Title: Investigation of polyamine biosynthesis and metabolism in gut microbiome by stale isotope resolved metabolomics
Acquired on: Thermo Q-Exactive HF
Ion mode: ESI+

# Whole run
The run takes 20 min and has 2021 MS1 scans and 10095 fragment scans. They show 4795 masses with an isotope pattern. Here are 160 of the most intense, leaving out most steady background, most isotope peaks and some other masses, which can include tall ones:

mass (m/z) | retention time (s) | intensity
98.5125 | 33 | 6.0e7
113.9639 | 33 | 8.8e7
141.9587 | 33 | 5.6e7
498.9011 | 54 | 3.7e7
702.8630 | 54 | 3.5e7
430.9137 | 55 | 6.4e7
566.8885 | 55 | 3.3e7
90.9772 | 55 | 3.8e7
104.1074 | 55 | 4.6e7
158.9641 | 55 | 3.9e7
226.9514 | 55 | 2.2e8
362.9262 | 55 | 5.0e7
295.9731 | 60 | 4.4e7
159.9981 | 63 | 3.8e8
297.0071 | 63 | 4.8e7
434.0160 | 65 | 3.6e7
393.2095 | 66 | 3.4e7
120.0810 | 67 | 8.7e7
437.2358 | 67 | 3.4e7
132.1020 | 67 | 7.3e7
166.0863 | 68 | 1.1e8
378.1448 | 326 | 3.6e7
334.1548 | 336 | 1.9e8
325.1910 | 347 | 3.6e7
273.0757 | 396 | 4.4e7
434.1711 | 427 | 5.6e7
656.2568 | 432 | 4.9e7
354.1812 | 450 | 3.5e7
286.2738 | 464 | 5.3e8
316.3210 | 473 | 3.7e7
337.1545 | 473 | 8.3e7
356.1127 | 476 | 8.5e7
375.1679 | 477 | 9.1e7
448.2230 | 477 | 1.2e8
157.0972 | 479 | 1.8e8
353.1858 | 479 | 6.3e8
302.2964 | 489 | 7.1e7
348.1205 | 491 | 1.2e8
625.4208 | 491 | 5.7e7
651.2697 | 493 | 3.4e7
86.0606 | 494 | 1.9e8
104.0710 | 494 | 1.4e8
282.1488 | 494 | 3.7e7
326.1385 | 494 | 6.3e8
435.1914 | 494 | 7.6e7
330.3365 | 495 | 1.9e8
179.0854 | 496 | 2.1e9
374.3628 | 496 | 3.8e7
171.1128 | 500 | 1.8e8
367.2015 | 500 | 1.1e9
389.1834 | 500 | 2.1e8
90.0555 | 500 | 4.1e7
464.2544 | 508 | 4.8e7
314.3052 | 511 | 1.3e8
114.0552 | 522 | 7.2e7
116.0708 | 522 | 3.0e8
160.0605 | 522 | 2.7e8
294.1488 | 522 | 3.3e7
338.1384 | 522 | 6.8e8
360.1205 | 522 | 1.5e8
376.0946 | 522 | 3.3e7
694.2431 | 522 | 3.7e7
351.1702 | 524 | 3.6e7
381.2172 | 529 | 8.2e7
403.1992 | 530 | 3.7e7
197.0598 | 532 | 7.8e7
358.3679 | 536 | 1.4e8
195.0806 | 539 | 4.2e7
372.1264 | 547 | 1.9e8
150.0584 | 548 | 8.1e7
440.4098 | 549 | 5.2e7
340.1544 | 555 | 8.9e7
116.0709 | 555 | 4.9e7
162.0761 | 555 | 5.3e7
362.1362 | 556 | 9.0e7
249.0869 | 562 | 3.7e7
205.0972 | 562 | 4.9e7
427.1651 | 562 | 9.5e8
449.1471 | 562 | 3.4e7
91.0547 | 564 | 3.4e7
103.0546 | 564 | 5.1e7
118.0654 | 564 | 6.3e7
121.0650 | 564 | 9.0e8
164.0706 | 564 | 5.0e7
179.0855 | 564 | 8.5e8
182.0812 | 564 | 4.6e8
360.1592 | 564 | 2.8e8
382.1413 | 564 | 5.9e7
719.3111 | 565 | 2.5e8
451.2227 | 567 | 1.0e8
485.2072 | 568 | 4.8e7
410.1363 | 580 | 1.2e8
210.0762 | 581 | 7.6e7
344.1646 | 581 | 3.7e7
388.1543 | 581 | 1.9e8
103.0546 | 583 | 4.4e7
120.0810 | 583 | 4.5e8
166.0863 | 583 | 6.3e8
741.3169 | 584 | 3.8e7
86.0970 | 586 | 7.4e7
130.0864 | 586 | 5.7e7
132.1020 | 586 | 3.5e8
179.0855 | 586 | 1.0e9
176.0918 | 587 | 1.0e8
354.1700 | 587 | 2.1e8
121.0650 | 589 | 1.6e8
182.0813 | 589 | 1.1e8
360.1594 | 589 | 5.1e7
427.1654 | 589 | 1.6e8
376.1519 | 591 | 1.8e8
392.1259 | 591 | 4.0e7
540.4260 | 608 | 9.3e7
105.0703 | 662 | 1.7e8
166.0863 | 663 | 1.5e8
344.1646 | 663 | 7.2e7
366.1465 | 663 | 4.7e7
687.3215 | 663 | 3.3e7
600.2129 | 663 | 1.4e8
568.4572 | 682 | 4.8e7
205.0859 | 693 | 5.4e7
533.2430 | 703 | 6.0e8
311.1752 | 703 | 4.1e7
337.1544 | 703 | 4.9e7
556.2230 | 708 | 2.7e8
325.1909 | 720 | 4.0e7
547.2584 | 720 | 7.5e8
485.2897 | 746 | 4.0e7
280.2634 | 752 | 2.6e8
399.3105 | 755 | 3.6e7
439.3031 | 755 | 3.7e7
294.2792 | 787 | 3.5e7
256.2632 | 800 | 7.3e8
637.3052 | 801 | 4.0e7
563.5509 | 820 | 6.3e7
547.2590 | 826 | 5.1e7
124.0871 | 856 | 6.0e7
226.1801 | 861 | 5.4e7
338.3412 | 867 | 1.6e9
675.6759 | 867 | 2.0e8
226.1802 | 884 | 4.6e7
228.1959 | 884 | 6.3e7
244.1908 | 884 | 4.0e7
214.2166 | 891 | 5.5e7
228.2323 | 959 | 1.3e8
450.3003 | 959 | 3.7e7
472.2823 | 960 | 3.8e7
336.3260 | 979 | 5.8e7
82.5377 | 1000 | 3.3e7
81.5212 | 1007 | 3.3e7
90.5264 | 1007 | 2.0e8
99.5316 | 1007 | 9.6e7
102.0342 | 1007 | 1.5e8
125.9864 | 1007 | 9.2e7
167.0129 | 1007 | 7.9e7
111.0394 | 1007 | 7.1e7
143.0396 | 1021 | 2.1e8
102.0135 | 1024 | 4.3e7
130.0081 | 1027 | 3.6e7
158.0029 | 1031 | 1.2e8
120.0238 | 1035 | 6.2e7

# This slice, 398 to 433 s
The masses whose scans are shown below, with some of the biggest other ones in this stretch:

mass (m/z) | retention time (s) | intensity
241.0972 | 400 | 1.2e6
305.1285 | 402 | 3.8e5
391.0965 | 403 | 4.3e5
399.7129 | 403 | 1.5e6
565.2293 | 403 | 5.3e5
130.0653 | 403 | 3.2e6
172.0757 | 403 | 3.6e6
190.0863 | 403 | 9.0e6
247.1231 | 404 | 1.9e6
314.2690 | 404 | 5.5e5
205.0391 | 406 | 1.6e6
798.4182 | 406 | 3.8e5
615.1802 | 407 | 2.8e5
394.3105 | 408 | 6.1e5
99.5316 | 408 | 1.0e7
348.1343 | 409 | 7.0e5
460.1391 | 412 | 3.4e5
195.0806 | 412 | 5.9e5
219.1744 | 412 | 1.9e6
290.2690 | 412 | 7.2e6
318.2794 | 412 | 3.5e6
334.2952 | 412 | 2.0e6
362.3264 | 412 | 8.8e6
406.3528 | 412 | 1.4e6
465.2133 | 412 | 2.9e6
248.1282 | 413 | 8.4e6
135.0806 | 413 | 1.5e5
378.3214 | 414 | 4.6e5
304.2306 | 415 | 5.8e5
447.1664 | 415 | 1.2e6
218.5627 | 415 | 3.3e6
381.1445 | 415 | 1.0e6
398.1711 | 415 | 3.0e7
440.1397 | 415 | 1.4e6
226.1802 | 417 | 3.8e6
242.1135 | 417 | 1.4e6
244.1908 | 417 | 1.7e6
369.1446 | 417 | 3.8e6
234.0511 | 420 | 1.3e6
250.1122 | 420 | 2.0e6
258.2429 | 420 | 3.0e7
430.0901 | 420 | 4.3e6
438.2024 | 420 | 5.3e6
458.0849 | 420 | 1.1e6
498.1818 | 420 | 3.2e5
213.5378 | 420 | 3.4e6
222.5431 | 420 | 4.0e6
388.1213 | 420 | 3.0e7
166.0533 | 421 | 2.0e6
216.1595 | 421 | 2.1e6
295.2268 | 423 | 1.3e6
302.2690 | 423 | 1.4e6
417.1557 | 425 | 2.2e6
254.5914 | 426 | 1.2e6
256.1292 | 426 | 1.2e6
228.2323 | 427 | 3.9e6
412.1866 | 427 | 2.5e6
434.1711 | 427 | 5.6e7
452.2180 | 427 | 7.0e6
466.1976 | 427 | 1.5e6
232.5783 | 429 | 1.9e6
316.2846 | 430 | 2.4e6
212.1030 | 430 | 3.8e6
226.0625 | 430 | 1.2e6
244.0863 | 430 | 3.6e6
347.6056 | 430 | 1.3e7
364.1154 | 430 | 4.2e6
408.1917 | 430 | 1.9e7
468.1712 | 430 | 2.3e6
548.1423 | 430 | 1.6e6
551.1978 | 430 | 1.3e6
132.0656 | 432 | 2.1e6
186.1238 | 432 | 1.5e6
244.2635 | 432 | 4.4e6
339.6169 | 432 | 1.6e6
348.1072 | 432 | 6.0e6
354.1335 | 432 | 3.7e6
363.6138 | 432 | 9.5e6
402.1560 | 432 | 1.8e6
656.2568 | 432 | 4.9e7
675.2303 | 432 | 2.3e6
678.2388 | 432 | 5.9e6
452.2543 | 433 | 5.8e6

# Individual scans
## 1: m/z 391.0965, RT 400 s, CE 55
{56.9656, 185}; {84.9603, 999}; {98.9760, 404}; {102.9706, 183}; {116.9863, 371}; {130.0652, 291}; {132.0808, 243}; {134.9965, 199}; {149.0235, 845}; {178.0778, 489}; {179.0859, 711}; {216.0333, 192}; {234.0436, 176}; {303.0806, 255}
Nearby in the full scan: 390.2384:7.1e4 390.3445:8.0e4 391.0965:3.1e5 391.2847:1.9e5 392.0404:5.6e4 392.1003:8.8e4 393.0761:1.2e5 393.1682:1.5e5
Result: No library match. No formula scored well.

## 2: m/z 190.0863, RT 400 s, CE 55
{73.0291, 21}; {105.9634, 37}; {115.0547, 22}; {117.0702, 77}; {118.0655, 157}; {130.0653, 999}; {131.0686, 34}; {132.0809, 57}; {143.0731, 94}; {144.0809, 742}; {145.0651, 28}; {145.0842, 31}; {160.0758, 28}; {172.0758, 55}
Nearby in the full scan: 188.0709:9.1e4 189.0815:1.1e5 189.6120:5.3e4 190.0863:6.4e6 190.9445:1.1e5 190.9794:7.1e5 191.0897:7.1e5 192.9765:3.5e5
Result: Likely formula C11H11NO2 ([M+H]+, ion C11H12NO2+).
Chance of each structure for C11H11NO2 [M+H]+:
2-hydroxy-3-(1H-indol-3-yl)propanal, O=CC(O)Cc1c[nH]c2ccccc12, p=0.20
2-hydroxy-3-(1H-indol-2-yl)propanal, O=CC(O)Cc1cc2ccccc2[nH]1, p=0.05
not listed, p=0.75
Annotated peaks:
117.0702: C9H9+
118.0655: C8H8N+
130.0653: C9H8N+
132.0809: C9H10N+
144.0809: C10H10N+
172.0758: C11H10NO+

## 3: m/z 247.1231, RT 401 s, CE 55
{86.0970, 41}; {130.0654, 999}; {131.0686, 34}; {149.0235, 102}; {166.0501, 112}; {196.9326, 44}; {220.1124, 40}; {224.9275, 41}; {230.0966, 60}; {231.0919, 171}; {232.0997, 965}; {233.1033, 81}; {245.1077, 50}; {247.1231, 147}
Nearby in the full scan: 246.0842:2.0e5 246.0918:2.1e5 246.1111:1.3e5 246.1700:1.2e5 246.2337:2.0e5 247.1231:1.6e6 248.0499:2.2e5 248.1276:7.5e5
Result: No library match. No formula scored well.

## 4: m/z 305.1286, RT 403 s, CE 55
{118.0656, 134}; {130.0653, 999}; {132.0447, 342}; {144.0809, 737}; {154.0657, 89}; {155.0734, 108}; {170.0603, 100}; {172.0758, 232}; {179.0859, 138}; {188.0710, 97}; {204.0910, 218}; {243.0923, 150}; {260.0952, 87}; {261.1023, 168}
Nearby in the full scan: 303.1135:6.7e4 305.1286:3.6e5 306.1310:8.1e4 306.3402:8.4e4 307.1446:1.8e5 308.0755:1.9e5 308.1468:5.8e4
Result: Likely formula C19H16N2O2 ([M+H]+, ion C19H17N2O2+). Class: Indoles and derivatives.
Annotated peaks:
118.0656: C8H8N+
130.0653: C9H8N+
132.0447: C8H6NO+
144.0809: C10H10N+
154.0657: C11H8N+
155.0734: C11H9N+•
170.0603: C11H8NO+
172.0758: C11H10NO+
179.0859: C14H11+
188.0710: C11H10NO2+
204.0910: C11H12N2O2+•
243.0923: C17H11N2+

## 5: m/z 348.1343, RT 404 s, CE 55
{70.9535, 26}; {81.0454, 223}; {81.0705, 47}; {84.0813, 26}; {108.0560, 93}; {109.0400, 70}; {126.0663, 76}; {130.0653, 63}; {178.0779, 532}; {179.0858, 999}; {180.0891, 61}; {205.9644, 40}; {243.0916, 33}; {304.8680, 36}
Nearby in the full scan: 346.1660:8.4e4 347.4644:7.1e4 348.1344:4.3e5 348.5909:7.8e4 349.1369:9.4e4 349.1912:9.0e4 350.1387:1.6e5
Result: Best ion formula, uncertain: C20H18N3O3+.
Annotated peaks:
81.0454: C4H5N2+
81.0705: C6H9+
108.0560: C5H6N3+
109.0400: C5H5N2O+
126.0663: C5H8N3O+
130.0653: C9H8N+
178.0779: C14H10+•
179.0858: C14H11+

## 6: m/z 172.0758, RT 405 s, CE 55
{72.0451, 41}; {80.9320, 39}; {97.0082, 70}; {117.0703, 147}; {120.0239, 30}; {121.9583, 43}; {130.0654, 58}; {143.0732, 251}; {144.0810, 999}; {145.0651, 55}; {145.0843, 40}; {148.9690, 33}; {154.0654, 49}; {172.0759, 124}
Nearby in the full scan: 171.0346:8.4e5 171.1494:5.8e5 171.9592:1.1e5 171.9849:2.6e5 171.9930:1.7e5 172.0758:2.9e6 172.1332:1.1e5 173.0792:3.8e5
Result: Elutes with scan 2, and the two masses fit one molecule, C11H11NO2, as [M+H]+ there and [M+H-H2O]+ here. The ion is then C11H10NO+.
Chance of each structure for C11H9NO [M+H]+:
2-(1H-indol-3-yl)prop-2-enal, C=C(C=O)c1c[nH]c2ccccc12, p=0.34
not listed, p=0.66
Annotated peaks:
72.0451: C3H6NO+
117.0703: C9H9+
130.0654: C9H8N+
143.0732: C10H9N+•
144.0810: C10H10N+
145.0651: C10H9O+
154.0654: C11H8N+
172.0759: C11H10NO+ precursor

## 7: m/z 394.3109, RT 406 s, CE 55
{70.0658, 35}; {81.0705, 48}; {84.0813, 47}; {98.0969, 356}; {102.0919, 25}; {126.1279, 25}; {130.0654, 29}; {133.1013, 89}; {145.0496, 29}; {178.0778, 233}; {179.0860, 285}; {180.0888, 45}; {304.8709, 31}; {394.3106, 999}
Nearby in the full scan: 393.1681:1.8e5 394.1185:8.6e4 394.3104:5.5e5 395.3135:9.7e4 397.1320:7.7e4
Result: Likely formula C27H39NO ([M+H]+, ion C27H40NO+).
Annotated peaks:
70.0658: C4H8N+
81.0705: C6H9+
84.0813: C5H10N+
98.0969: C6H12N+
102.0919: C5H12NO+
126.1279: C8H16N+
130.0654: C9H8N+
133.1013: C10H13+
178.0778: C14H10+•
179.0860: C14H11+
394.3106: C27H40NO+ precursor

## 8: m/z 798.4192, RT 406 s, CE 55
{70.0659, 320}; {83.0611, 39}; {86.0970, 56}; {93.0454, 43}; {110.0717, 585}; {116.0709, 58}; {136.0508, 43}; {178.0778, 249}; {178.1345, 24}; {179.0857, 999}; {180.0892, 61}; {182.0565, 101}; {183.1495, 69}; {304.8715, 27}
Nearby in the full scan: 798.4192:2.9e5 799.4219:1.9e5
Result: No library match. No formula scored well. Low-mass fragments fit 116.0709 C5H10NO2+, 110.0717 C5H8N3+, 86.0970 C5H12N+, 70.0659 C4H8N+. Commonly read as 110.0717 (histidine immonium), 70.0659 (proline immonium), though other structures fit.

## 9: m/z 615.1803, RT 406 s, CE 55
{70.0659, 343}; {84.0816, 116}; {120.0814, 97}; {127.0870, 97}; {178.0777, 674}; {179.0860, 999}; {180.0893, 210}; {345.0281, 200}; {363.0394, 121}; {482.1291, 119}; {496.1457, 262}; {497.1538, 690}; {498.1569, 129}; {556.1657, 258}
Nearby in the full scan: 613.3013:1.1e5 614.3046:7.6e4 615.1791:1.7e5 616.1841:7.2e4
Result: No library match. No formula scored well. Low-mass fragments fit 127.0870 C6H11N2O+, 120.0814 C8H10N+, 84.0816 C5H10N+, 70.0659 C4H8N+. Commonly read as 70.0659 (proline immonium), though other structures fit.

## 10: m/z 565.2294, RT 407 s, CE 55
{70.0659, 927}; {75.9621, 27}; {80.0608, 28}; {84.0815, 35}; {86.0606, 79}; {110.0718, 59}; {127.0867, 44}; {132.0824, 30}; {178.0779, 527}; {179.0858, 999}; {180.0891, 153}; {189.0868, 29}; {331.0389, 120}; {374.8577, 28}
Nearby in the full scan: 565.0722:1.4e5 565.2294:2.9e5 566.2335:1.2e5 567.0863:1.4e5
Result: Likely formula C29H32N4O8 ([M+H]+, ion C29H33N4O8+).
Chance of each structure for C29H32N4O8 [M+H]+:
C=CCOC(=O)N=C(NCCCC(NC(=O)OCC1c2ccccc2-c2ccccc21)C(=O)O)NC(=O)OCC=C, p=0.30
O=C(O)CNC(=O)C1CC(O)CN1C(=O)C1CCCN1C(=O)CNC(=O)OCC1c2ccccc2-c2ccccc21 (in silico), p=0.09
not listed, p=0.61
Annotated peaks:
70.0659: C4H8N+
86.0606: C4H8NO+
110.0718: C5H8N3+
127.0867: C6H11N2O+
178.0779: C14H10+•
179.0858: C14H11+

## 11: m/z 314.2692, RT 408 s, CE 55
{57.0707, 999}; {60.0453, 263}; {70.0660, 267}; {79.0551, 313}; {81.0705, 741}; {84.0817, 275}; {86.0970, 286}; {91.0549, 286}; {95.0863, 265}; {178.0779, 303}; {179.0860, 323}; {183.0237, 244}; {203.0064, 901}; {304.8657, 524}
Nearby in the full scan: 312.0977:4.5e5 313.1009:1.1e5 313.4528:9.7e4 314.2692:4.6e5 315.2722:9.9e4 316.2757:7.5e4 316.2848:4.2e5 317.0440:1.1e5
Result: The ion is C18H36NO3+.
Annotated peaks:
57.0707: C4H9+
79.0551: C6H7+
81.0705: C6H9+
91.0549: C7H7+
95.0863: C7H11+

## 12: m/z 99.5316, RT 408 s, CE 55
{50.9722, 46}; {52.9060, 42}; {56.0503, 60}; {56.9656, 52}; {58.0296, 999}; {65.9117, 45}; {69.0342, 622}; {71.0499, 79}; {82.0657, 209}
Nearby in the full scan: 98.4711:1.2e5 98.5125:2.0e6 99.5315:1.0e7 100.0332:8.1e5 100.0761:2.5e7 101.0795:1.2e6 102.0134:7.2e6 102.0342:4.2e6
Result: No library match. No formula scored well. The spectrum may be mixed.

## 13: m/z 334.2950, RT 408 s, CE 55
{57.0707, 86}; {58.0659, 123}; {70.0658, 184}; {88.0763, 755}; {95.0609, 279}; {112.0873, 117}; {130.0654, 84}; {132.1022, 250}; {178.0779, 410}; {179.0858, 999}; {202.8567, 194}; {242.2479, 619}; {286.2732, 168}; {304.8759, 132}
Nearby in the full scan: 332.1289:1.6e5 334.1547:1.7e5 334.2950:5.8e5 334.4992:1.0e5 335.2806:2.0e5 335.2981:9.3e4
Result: The ion is C18H40NO4+.

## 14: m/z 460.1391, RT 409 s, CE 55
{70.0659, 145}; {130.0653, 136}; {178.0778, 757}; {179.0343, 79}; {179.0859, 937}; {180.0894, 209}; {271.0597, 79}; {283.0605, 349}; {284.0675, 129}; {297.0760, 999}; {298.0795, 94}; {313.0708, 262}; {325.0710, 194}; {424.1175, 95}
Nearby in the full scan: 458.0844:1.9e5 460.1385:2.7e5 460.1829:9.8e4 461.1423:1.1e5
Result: Best ion formula, uncertain: C26H22NO7+.
Annotated peaks:
70.0659: C4H8N+
130.0653: C9H8N+
178.0778: C14H10+•
179.0343: C9H7O4+
179.0859: C14H11+
283.0605: C16H11O5+

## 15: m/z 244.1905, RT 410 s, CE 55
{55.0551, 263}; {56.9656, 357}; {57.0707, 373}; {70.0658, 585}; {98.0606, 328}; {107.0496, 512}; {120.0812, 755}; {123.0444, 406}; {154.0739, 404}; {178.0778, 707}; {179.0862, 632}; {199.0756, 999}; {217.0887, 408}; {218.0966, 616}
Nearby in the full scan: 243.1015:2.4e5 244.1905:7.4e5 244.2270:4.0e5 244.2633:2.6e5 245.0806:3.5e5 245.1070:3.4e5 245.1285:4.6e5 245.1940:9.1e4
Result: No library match. No formula scored well. Low-mass fragments fit 98.0606 C5H8NO+, 70.0658 C4H8N+. Commonly read as 70.0658 (proline immonium), though other structures fit. The spectrum may be mixed.

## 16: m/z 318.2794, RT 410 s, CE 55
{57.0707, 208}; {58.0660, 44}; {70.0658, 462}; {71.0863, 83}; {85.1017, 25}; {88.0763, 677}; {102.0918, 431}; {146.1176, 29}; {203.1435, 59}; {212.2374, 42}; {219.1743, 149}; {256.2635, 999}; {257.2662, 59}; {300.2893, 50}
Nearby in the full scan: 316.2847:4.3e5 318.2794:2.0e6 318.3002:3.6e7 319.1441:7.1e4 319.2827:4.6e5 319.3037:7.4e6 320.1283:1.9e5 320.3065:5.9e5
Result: The ion is C21H36NO+. The spectrum may be mixed.
Annotated peaks:
57.0707: C4H9+
58.0660: C3H8N+
70.0658: C4H8N+
71.0863: C5H11+
88.0763: C4H10NO+
102.0918: C5H12NO+
203.1435: C14H19O+
212.2374: C14H30N+

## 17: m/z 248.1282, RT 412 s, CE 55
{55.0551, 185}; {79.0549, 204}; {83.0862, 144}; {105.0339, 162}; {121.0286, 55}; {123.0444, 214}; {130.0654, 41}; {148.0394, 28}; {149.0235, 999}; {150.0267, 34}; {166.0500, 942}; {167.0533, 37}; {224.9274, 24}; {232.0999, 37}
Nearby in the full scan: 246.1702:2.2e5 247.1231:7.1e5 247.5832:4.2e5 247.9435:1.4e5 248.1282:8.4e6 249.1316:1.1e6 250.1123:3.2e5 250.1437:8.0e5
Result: Likely formula C14H17NO3 ([M+H]+, ion C14H18NO3+). Class: Benzene and substituted derivatives.
Annotated peaks:
55.0551: C4H7+
79.0549: C6H7+
83.0862: C6H11+
105.0339: C7H5O+
121.0286: C7H5O2+
123.0444: C7H7O2+
130.0654: C9H8N+
149.0235: C8H5O3+
166.0500: C8H8NO3+

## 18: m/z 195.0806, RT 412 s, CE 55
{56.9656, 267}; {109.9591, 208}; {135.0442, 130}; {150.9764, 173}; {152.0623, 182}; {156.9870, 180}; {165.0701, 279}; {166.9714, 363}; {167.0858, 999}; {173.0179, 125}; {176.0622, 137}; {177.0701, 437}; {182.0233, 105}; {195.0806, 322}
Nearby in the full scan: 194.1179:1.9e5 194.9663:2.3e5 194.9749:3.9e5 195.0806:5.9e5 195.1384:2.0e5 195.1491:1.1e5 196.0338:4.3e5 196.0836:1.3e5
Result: The ion is C14H11O+.
Annotated peaks:
152.0623: C12H8+•
165.0701: C13H9+
167.0858: C13H11+
176.0622: C14H8+•
177.0701: C14H9+
195.0806: C14H11O+ precursor

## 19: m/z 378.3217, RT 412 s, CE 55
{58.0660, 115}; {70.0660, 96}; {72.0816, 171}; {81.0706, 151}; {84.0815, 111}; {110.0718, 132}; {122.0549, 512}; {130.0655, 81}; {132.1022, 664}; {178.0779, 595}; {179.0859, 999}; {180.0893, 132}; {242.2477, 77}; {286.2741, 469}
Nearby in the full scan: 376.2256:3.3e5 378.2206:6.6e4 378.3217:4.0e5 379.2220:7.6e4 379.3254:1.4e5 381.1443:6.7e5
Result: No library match. No formula scored well. Low-mass fragments fit 132.1022 C6H14NO2+, 130.0655 C9H8N+, 110.0718 C5H8N3+, 84.0815 C5H10N+, 81.0706 C6H9+, 72.0816 C4H10N+.

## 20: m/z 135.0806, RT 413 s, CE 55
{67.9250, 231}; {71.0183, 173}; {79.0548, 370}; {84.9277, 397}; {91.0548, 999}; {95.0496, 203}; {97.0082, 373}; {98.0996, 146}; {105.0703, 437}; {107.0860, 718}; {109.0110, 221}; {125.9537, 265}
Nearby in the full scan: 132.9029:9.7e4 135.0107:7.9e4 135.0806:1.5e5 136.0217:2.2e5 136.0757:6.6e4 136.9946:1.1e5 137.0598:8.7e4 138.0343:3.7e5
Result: Best ion formula, uncertain: C9H11O+. This spectrum alone may not be enough to confirm it.
Chance of each structure for C9H10O [M+H]+:
3,4-Dimethylbenzaldehyde, Cc1ccc(C=O)cc1C, p=0.07
2,4-Dimethylbenzaldehyde, Cc1ccc(C=O)c(C)c1, p=0.07
not listed, p=0.86
Annotated peaks:
79.0548: C6H7+
91.0548: C7H7+
95.0496: C6H7O+
105.0703: C8H9+
107.0860: C8H11+

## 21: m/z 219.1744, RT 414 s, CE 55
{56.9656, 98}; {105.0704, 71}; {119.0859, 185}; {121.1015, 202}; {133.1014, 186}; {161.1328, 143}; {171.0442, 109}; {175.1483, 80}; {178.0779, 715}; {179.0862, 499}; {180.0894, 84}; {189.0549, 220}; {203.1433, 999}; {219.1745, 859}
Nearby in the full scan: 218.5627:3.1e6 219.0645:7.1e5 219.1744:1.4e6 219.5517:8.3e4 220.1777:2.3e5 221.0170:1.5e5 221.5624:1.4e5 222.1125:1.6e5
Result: The ion is C15H23O+.
Annotated peaks:
105.0704: C8H9+
119.0859: C9H11+
121.1015: C9H13+
133.1014: C10H13+
161.1328: C12H17+
175.1483: C13H19+
203.1433: C14H19O+
219.1745: C15H23O+ precursor

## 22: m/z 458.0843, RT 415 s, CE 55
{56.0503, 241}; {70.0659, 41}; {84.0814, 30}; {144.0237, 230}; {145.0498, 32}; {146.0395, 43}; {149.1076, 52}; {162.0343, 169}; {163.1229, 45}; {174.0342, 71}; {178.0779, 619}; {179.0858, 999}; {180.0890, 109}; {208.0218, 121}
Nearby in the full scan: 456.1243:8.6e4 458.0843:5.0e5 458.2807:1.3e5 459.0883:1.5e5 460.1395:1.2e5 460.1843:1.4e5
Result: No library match. Tentative formulas, best first: C21H20N3O5S2+, score 0.37. Low-mass fragments fit 149.1076 C9H13N2+.

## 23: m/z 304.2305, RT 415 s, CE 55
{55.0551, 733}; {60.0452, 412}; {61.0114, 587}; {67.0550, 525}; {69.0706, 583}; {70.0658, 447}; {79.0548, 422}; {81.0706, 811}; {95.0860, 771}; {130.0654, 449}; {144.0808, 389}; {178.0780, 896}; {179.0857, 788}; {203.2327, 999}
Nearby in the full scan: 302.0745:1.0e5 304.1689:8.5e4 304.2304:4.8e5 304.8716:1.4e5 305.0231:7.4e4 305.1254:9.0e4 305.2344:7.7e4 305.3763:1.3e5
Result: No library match. No formula scored well. Low-mass fragments fit 95.0860 C7H11+, 81.0706 C6H9+, 79.0548 C6H7+, 70.0658 C4H8N+, 69.0706 C5H9+, 67.0550 C5H7+. Commonly read as 70.0658 (proline immonium), though other structures fit.

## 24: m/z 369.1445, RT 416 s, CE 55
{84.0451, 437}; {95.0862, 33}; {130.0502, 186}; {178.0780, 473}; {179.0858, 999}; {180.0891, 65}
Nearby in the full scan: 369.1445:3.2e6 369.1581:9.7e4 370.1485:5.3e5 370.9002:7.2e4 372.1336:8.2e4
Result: Likely formula C20H20N2O5 ([M+H]+, ion C20H21N2O5+). Class: Carboxylic acids and derivatives.
Chance of each structure:
Fmoc-glutamine, NC(=O)CCC(NC(=O)OCC1c2ccccc2-c2ccccc21)C(=O)O as [M+H]+, p=0.50
O=C(O)C1CCC(=O)N1C(=O)OCC1c2ccccc2-c2ccccc21 as [M+NH4]+, p=0.04
O=C1CC(C(=O)O)N(C(=O)OCC2c3ccccc3-c3ccccc32)C1 as [M+NH4]+, p=0.03
not listed, p=0.43
Annotated peaks:
84.0451: C4H6NO+
130.0502: C5H8NO3+
178.0780: C14H10+•
179.0858: C14H11+

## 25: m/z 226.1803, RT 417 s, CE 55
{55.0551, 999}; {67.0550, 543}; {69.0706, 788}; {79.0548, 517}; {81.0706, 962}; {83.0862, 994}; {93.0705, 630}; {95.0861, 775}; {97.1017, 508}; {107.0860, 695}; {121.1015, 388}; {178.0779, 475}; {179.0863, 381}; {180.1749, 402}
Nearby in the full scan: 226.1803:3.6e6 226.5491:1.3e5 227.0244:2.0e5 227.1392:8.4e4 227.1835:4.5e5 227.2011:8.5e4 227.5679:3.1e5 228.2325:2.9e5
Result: The ion is C13H24NO2+.
Annotated peaks:
55.0551: C4H7+
67.0550: C5H7+
69.0706: C5H9+
79.0548: C6H7+
81.0706: C6H9+
83.0862: C6H11+
93.0705: C7H9+
95.0861: C7H11+
97.1017: C7H13+
107.0860: C8H11+
121.1015: C9H13+
180.1749: C12H22N+

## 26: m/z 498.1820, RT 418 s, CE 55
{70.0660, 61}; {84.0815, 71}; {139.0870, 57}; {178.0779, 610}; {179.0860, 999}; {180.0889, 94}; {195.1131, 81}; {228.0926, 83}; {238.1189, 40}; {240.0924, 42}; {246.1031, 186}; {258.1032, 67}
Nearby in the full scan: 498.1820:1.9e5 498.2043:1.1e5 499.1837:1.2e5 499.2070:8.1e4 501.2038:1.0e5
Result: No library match. No formula scored well. Low-mass fragments fit 139.0870 C7H11N2O+, 84.0815 C5H10N+.

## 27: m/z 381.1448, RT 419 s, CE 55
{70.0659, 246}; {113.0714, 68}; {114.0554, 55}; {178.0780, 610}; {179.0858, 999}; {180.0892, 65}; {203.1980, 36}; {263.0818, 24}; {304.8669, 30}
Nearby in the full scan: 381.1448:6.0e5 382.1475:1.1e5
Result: Best ion formula, uncertain: C21H21N2O5+. Class: Fluorenes.
Chance of each structure for C21H22N2O6 [M+H-H2O]+:
O=C(O)NCCCC(NC(=O)OCC1c2ccccc2-c2ccccc21)C(=O)O (in silico), p=0.17
not listed, p=0.83
Annotated peaks:
70.0659: C4H8N+
113.0714: C5H9N2O+
114.0554: C5H8NO2+
178.0780: C14H10+•
179.0858: C14H11+

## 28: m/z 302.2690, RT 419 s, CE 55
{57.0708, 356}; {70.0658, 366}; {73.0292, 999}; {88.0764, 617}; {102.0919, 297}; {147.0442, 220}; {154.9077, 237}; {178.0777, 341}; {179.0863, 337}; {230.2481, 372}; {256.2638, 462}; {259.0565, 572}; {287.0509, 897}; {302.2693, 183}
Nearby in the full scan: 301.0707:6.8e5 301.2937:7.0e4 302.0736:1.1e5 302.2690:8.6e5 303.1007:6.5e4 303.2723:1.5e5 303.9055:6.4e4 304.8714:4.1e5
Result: Best ion formula, uncertain: C17H36NO3+.
Annotated peaks:
57.0708: C4H9+
70.0658: C4H8N+
73.0292: C3H5O2+
88.0764: C4H10NO+
102.0919: C5H12NO+
230.2481: C14H32NO+
256.2638: C16H34NO+
302.2693: C17H36NO3+ precursor

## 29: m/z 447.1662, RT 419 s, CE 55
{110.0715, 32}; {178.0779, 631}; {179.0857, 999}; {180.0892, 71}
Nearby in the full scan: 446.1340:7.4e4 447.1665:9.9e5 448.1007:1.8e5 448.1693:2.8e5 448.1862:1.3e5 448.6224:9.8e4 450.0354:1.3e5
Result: Best ion formula, uncertain: C24H23N4O5+.
Chance of each structure for C24H22N4O5 [M+H]+:
O=C(NCC(=O)N1Cc2[nH]cnc2CC1C(=O)O)OCC1c2ccccc2-c2ccccc21, p=0.47
not listed, p=0.53
Annotated peaks:
178.0779: C14H10+•
179.0857: C14H11+

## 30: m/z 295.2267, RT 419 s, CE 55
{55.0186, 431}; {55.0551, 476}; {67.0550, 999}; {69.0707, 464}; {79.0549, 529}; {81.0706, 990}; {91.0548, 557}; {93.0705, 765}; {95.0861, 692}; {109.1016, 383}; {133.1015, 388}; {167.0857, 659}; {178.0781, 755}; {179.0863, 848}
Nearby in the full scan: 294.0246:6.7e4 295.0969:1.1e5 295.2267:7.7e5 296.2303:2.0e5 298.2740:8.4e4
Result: The ion is C18H31O3+.
Annotated peaks:
55.0186: C3H3O+
55.0551: C4H7+
67.0550: C5H7+
69.0707: C5H9+
79.0549: C6H7+
81.0706: C6H9+
91.0548: C7H7+
93.0705: C7H9+
95.0861: C7H11+
109.1016: C8H13+
133.1015: C10H13+

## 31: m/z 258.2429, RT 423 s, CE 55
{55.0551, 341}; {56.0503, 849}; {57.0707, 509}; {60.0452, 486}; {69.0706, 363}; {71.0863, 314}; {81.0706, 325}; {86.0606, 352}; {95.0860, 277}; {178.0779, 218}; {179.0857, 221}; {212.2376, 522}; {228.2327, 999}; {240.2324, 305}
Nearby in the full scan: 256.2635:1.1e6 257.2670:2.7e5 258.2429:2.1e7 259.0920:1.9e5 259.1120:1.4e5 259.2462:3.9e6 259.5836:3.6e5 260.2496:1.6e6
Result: The ion is C15H32NO2+.
Annotated peaks:
55.0551: C4H7+
56.0503: C3H6N+
57.0707: C4H9+
60.0452: C2H6NO+
69.0706: C5H9+
71.0863: C5H11+
81.0706: C6H9+
86.0606: C4H8NO+
95.0860: C7H11+
212.2376: C14H30N+
228.2327: C14H30NO+
240.2324: C15H30NO+

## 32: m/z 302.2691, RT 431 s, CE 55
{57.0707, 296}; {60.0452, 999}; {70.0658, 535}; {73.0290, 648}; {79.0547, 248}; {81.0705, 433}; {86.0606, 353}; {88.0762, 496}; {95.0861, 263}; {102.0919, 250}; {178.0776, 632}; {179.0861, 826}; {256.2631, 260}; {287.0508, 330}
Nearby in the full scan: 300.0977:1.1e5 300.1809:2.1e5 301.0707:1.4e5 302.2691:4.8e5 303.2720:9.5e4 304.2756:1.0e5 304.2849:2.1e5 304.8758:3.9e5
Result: The ion is C17H36NO3+.
Annotated peaks:
57.0707: C4H9+
60.0452: C2H6NO+
70.0658: C4H8N+
73.0290: C3H5O2+
79.0547: C6H7+
81.0705: C6H9+
86.0606: C4H8NO+
88.0762: C4H10NO+
95.0861: C7H11+
102.0919: C5H12NO+

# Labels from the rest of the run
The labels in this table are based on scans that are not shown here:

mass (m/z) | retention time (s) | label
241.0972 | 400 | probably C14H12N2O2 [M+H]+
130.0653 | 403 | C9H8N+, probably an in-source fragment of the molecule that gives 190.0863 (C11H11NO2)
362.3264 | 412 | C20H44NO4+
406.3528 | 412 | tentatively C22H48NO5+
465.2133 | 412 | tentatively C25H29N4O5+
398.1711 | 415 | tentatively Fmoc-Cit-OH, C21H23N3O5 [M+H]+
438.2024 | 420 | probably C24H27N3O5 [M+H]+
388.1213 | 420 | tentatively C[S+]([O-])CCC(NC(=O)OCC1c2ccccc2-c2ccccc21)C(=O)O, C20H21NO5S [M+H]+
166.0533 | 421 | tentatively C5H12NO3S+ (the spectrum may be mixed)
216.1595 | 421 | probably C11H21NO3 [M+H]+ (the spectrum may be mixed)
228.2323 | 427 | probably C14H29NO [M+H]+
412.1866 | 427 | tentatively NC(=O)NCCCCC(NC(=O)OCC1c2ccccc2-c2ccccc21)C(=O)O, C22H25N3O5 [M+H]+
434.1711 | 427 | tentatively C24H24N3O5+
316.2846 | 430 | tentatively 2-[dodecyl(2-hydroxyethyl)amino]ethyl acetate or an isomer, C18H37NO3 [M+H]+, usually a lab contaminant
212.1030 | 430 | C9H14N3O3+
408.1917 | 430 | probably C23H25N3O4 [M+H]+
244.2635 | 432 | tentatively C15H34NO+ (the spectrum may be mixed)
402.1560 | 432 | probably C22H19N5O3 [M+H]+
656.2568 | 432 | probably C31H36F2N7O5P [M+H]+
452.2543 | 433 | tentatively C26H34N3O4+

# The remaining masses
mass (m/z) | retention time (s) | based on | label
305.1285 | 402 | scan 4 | probably C19H16N2O2 [M+H]+
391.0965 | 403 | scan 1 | unknown
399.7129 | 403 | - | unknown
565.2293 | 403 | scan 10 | probably C29H32N4O8 [M+H]+
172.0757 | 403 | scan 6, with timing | probably [M+H-H2O]+ of the molecule that gives 190.0863 (C11H11NO2)
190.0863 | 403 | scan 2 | probably C11H11NO2 [M+H]+
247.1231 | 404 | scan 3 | unknown
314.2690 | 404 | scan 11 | C18H36NO3+
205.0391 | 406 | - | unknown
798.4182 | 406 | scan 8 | unknown
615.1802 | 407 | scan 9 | unknown
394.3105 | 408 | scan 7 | probably C27H39NO [M+H]+
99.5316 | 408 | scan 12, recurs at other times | unknown (perhaps background, or a peak's tail)
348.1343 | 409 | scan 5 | tentatively C20H18N3O3+
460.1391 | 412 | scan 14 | tentatively C26H22NO7+
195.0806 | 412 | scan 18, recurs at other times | C14H11O+ (perhaps background, or a peak's tail)
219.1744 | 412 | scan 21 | C15H23O+
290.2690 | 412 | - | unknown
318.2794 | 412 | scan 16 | C21H36NO+ (the spectrum may be mixed)
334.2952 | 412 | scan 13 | probably C18H40NO4+
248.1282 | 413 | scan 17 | probably C14H17NO3 [M+H]+
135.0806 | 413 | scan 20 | tentatively C9H11O+
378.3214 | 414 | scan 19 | unknown
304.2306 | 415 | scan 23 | unknown
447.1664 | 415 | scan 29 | tentatively C24H23N4O5+
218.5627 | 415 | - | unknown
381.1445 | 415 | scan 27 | tentatively C21H21N2O5+
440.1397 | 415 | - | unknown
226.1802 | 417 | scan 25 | C13H24NO2+
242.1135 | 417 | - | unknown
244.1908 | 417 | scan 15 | unknown
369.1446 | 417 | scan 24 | probably C20H20N2O5 [M+H]+
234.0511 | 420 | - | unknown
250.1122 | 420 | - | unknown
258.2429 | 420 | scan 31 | C15H32NO2+
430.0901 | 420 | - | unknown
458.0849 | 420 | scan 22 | unknown
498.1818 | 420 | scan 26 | unknown
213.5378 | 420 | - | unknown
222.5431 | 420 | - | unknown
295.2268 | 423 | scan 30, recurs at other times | C18H31O3+ (perhaps background, or a peak's tail)
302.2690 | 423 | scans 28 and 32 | tentatively C17H36NO3+
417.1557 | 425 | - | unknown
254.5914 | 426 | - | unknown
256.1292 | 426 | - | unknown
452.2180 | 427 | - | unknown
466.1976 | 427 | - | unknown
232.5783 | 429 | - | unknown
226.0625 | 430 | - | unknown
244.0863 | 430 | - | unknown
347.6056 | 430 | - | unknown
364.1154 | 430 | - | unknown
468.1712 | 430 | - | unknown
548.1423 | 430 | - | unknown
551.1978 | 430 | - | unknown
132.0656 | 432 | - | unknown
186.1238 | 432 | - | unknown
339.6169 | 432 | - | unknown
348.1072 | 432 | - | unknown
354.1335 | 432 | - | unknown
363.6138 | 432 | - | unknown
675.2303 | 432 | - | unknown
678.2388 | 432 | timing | probably [M+Na]+ of the molecule that gives 656.2568 (C31H36F2N7O5P)

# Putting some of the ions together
- At 403 s, 3 masses probably come from one molecule, C11H11NO2: 190.0863 [M+H]+, 172.0757 [M+H-H2O]+ and 130.0653 fragment.
- At 432 s, 2 masses probably come from one molecule, C31H36F2N7O5P: 656.2568 [M+H]+ and 678.2388 [M+Na]+.